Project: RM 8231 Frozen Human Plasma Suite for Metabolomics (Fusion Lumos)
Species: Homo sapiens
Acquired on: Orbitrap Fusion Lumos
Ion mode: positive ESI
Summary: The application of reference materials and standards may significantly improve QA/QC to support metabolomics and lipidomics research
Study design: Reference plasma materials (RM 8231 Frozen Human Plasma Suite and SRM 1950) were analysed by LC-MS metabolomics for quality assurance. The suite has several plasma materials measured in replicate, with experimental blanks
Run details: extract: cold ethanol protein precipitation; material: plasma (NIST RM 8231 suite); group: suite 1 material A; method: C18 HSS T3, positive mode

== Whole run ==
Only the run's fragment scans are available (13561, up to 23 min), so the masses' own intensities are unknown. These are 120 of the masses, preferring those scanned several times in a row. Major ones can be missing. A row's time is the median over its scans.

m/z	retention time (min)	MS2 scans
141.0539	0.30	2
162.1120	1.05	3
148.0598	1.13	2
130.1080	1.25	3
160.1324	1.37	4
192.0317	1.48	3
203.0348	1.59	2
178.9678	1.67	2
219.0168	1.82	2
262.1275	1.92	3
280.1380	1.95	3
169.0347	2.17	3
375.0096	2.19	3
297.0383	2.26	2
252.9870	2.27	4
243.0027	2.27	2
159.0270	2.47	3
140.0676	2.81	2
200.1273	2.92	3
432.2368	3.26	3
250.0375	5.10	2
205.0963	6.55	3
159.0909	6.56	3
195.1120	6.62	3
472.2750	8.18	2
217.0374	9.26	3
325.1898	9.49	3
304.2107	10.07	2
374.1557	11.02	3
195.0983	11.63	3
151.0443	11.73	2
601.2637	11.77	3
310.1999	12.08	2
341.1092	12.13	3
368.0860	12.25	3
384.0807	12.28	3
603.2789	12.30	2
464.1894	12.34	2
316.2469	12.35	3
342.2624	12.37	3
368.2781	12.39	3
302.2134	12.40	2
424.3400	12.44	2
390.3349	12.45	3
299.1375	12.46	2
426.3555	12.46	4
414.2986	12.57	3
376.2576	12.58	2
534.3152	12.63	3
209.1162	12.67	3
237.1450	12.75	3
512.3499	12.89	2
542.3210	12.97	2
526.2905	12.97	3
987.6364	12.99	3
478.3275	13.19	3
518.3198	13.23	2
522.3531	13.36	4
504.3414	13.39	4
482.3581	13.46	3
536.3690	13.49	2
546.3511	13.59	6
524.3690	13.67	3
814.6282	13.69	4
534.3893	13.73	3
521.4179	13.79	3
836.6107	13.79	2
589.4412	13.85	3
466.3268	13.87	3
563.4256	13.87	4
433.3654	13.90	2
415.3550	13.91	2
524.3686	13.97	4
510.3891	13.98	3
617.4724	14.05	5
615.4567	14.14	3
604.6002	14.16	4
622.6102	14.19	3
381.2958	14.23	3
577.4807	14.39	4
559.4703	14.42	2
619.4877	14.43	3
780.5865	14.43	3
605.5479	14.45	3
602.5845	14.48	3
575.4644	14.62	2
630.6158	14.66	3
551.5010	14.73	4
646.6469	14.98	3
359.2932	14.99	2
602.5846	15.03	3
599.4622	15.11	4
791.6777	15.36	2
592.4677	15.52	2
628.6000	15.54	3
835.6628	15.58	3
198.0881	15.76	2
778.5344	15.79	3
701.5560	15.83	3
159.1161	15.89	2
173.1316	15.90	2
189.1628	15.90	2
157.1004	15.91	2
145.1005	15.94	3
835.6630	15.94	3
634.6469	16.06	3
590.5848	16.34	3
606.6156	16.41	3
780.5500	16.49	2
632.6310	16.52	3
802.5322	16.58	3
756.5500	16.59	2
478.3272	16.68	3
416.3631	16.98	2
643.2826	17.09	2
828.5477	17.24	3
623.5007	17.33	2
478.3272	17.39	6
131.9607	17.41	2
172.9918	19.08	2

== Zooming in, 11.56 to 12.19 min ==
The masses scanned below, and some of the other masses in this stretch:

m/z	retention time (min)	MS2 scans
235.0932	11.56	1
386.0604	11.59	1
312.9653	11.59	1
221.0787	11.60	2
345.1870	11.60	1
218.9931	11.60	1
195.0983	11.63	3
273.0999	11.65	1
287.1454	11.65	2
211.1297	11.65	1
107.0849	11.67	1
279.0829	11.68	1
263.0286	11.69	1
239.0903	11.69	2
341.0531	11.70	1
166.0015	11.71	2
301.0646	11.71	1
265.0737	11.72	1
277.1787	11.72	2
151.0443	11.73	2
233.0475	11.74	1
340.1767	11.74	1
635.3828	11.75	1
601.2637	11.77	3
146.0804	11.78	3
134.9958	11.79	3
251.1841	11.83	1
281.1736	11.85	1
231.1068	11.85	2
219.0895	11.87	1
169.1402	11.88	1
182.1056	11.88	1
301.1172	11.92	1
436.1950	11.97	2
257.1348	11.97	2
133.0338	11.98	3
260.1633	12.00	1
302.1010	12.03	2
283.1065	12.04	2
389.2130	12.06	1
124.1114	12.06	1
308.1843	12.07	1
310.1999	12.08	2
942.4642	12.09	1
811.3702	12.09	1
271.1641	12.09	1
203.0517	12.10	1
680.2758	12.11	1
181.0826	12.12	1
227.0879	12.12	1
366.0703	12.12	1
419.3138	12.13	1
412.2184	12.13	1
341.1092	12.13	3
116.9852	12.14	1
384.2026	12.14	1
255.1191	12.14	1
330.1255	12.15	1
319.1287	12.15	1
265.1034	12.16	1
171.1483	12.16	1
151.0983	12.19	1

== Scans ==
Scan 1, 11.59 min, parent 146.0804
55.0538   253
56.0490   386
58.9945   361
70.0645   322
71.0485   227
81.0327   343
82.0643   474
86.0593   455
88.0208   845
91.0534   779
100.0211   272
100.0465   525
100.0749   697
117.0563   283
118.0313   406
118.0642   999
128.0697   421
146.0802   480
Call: Tentative composition C6H12NO3+.

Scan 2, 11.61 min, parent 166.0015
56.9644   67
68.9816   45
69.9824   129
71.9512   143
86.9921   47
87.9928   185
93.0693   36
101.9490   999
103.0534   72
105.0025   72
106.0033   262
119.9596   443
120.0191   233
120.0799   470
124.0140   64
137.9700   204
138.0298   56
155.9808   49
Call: Likely inorganic or metal-containing ion. A better scan would help confirm this. Estimated probability 0.78.

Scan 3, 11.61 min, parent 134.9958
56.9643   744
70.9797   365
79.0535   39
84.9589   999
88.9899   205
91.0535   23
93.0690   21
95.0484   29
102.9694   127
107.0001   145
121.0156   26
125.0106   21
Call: Probably not a sample metabolite as such: calcium adduct ion, CaC2H7O4+. Estimated probability 0.78.

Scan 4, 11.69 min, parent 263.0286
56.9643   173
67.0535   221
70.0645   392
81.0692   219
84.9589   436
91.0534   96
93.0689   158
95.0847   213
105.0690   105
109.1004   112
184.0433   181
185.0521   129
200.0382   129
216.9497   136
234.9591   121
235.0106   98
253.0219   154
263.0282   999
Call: Low-mass fragments fit 93.0689 C7H9+.

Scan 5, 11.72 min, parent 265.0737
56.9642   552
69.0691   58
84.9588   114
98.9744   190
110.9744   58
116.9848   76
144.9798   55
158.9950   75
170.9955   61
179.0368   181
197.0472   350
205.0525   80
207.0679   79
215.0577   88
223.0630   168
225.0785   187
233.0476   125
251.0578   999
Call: Probably not a sample metabolite as such: calcium adduct ion, CaC12H17O4+. Estimated probability 0.55.

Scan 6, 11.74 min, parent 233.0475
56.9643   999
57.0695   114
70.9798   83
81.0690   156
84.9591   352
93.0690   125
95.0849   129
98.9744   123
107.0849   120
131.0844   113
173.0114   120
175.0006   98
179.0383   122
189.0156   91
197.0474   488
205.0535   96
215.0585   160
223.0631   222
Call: Low-mass fragments fit 107.0849 C8H11+, 95.0849 C7H11+, 93.0690 C7H9+, 81.0690 C6H9+, 57.0695 C4H9+.

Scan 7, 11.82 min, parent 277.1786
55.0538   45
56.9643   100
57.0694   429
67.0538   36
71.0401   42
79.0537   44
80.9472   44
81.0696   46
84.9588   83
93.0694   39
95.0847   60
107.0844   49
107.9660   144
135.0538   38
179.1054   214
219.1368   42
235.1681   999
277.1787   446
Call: Composition C17H25O3+; not identified further. Estimated probability 1.00.
Peaks:
55.0538: C4H7+
57.0694: C4H9+
79.0537: C6H7+ loss of C11H18O3
81.0696: C6H9+ loss of C11H16O3
95.0847: C7H11+ loss of C10H14O3
107.0844: C8H11+ loss of C9H14O3
179.1054: C11H15O2+ loss of C6H10O
219.1368: C14H19O2+ loss of C3H6O
235.1681: C15H23O2+ loss of C2H2O
277.1787: precursor

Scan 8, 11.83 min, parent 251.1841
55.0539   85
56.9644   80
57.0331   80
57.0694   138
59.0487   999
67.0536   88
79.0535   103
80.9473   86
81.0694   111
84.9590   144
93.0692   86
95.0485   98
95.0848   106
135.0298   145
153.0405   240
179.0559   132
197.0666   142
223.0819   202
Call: C12H27O5+; most likely C12H26O5 as [M+H]+. No structure assigned. Estimated probability 0.72.
Ranked candidates for C12H26O5 [M+H]+:
0.14 Tetrapropylene glycol, CC(O)COC(C)COC(C)COC(C)CO
0.86 other
Peaks:
55.0539: C4H7+
57.0331: C3H5O+
57.0694: C4H9+ loss of C8H18O5
59.0487: C3H7O+ loss of C9H20O4
67.0536: C5H7+
79.0535: C6H7+
81.0694: C6H9+
93.0692: C7H9+
95.0485: C6H7O+
95.0848: C7H11+

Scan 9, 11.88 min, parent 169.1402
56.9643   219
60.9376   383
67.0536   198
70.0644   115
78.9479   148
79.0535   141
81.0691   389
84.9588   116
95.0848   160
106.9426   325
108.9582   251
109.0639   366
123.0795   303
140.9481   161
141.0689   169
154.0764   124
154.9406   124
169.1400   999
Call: No annotation.

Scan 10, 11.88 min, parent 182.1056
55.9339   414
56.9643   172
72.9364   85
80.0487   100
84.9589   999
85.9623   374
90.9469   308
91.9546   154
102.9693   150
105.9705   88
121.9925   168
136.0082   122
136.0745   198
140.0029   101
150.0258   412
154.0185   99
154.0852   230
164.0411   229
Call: Low-mass fragments fit 154.0852 C8H12NO2+, 136.0745 C8H10NO+. Possible markers: 136.0745 (tyrosine immonium).

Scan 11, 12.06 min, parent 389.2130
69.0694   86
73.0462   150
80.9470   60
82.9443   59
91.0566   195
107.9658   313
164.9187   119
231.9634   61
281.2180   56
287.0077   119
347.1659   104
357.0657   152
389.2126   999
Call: Composition C17H34NaO8+; not identified further. Another ion of the same compound would help confirm this.

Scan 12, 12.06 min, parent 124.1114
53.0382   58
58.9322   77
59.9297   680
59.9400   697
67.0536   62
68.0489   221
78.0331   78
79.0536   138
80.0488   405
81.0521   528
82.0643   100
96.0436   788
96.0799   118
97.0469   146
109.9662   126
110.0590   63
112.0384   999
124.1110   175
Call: C8H14N+; most likely C8H13N as [M+H]+. No structure assigned. Much of the strong signal is not assigned to this ion.

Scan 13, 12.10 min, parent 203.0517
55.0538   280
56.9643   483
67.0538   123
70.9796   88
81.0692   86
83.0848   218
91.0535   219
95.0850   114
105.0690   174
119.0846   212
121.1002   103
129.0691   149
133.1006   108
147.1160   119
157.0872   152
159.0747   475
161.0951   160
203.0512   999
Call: Tentative composition C12H11OS+. Another ion of the same compound would help confirm this.

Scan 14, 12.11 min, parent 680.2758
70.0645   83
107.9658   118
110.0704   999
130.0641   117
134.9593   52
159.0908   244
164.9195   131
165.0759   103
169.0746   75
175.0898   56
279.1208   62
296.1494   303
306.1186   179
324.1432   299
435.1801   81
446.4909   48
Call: Tentative composition C31H38N9O9+. Another ion of the same compound would help confirm this. Estimated probability 0.84.
Peaks:
70.0645: C4H8N+
110.0704: C5H8N3+
130.0641: C9H8N+
159.0908: C10H11N2+
165.0759: C7H9N4O+
169.0746: C11H9N2+
279.1208: C15H19O5+
306.1186: C14H12N9+
324.1432: C17H18N5O2+
435.1801: C15H27N6O9+

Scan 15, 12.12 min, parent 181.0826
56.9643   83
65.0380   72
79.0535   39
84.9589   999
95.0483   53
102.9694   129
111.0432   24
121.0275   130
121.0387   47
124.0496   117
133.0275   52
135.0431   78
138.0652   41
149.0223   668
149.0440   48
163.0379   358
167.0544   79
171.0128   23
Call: Low-mass fragments fit 124.0496 C5H6N3O+.

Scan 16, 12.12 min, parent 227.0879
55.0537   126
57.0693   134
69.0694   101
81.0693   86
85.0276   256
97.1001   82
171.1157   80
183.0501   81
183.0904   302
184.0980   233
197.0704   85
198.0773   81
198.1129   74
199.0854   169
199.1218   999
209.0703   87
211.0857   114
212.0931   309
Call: Tentative composition C9H16NaO5+.

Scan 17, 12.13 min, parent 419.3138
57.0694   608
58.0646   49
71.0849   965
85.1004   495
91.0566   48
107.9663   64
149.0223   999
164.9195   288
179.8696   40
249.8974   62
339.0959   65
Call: Tentative formulas, best first: C26H43O4+, score 0.70. Top candidate: [M+H]+ of C26H42O4. If C26H43O4+: fragment formulas: 149.0223 C8H5O3+, 85.1004 C6H13+, 71.0849 C5H11+, 57.0694 C4H9+. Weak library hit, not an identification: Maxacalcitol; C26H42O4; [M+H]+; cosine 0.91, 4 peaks.

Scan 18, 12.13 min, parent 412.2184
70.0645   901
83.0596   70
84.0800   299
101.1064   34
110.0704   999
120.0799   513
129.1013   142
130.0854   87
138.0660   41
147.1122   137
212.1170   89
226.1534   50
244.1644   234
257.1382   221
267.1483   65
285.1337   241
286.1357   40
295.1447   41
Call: Low-mass fragments fit 147.1122 C6H15N2O2+, 130.0854 C6H12NO2+, 129.1013 C6H13N2O+, 120.0799 C8H10N+, 110.0704 C5H8N3+, 84.0800 C5H10N+, 83.0596 C4H7N2+, 70.0645 C4H8N+. Possible markers: 120.0799 (phenylalanine immonium), 110.0704 (histidine immonium), 84.0800 (lysine or pipecolate immonium).

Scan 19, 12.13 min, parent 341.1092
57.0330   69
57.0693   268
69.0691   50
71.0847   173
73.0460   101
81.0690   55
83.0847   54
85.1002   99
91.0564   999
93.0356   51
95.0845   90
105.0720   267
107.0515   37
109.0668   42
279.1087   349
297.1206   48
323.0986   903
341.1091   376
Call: Composition C16H18N2NaO5+; not identified further. Another ion of the same compound would help confirm this. Estimated probability 0.96.
Peaks:
57.0330: C3H5O+
57.0693: C4H9+
69.0691: C5H9+
71.0847: C5H11+
81.0690: C6H9+
83.0847: C6H11+
85.1002: C6H13+
95.0845: C7H11+
279.1087: C15H16N2NaO2+ loss of CH2O3
323.0986: C16H16N2NaO4+ loss of H2O
341.1091: precursor

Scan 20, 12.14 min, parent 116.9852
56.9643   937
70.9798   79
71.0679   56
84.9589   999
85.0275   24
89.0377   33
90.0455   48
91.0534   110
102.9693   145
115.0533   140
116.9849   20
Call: Likely inorganic or metal-containing ion. Estimated probability 0.80.

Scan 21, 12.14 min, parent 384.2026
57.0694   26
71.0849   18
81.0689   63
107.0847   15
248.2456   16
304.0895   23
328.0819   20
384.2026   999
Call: Low-mass fragments fit 107.0847 C8H11+, 81.0689 C6H9+, 71.0849 C5H11+, 57.0694 C4H9+.

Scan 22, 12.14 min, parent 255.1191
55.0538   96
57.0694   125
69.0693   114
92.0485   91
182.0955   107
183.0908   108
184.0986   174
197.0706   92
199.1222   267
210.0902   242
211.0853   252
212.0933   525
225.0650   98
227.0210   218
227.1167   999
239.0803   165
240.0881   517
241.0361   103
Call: Probably not a sample metabolite as such: calcium adduct ion, CaC11H23N2S+. Estimated probability 0.53.

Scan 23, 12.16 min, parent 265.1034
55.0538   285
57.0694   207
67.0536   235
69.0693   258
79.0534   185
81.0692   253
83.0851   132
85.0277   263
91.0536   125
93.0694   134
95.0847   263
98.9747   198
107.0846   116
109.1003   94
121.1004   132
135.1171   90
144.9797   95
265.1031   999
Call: Tentative composition C12H18NaO5+. Estimated probability 0.72.
Peaks:
55.0538: C4H7+
57.0694: C4H9+
67.0536: C5H7+ loss of C7H11NaO5
69.0693: C5H9+ loss of C7H9NaO5
79.0534: C6H7+ loss of C6H11NaO5
81.0692: C6H9+ loss of C6H9NaO5
83.0851: C6H11+ loss of C6H7NaO5
85.0277: C4H5O2+ loss of C8H13NaO3
91.0536: C7H7+ loss of C5H11NaO5
93.0694: C7H9+ loss of C5H9NaO5
95.0847: C7H11+ loss of C5H7NaO5
107.0846: C8H11+ loss of C4H7NaO5
109.1003: C8H13+ loss of C4H5NaO5
121.1004: C9H13+ loss of C3H5NaO5
265.1031: precursor

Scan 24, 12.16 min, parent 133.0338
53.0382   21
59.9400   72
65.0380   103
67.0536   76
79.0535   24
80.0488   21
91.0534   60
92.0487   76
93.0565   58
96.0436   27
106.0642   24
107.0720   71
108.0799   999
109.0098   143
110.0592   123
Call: Probably not a sample metabolite as such: magnesium adduct ion, MgC3H9O4+. A better scan would help confirm this. Estimated probability 0.95.

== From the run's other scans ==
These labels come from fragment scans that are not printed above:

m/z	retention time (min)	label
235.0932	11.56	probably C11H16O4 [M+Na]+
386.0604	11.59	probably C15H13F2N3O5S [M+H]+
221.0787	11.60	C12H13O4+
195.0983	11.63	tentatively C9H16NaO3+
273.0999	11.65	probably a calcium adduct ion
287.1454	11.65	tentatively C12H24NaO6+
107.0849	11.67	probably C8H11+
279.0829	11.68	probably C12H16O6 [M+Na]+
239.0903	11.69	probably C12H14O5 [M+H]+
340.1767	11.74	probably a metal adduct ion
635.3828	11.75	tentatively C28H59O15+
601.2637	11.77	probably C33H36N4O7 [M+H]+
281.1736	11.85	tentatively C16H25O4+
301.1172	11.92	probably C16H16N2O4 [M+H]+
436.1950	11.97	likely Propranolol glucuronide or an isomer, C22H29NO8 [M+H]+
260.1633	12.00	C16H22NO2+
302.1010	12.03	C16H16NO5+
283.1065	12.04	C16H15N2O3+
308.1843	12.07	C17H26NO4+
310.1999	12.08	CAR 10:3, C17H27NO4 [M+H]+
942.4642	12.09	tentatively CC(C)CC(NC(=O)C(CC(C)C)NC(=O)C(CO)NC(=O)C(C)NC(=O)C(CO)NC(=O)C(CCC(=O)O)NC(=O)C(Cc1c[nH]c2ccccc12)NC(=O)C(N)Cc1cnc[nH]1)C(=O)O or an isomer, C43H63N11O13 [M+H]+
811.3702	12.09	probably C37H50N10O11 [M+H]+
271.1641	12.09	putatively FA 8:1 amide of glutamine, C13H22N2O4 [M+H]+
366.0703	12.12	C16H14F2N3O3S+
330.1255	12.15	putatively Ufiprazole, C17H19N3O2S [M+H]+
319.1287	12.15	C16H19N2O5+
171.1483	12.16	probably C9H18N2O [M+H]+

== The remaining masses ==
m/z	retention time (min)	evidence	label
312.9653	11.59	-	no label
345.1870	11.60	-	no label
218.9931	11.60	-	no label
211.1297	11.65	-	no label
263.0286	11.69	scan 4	no label
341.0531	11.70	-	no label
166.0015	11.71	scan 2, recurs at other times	probably an inorganic or metal-containing ion (perhaps background, or a peak's tail)
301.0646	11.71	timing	probably [M+2Na-H]+ of the molecule that gives 279.0829 (C12H16O6)
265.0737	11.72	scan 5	probably a calcium adduct ion
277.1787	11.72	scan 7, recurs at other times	C17H25O3+ (perhaps background, or a peak's tail)
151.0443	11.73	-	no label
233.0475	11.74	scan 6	no label
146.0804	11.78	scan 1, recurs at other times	tentatively C6H12NO3+ (perhaps background, or a peak's tail)
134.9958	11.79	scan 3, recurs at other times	probably a calcium adduct ion (perhaps background, or a peak's tail)
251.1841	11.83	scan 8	probably C12H26O5 [M+H]+
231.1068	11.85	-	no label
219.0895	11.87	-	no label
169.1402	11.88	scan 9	no label
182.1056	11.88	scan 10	no label
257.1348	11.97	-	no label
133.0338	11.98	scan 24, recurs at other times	probably a magnesium adduct ion (perhaps background, or a peak's tail)
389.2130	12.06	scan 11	probably C17H34NaO8+
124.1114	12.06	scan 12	probably C8H13N [M+H]+ (the spectrum may be mixed)
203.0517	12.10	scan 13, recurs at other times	tentatively C12H11OS+ (perhaps background, or a peak's tail)
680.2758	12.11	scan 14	tentatively C31H38N9O9+
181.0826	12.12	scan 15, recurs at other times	no label (perhaps background, or a peak's tail)
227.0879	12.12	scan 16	tentatively C9H16NaO5+
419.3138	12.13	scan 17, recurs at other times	no label (perhaps background, or a peak's tail)
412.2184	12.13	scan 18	no label
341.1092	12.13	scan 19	probably C16H18N2NaO5+
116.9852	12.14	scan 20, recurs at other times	probably an inorganic or metal-containing ion (perhaps background, or a peak's tail)
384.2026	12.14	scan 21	no label
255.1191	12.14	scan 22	probably a calcium adduct ion
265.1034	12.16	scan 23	tentatively C12H18NaO5+
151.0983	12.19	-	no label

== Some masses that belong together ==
- At 11.68 min, 2 masses probably come from one molecule, C12H16O6: 279.0829 [M+Na]+ and 301.0646 [M+2Na-H]+.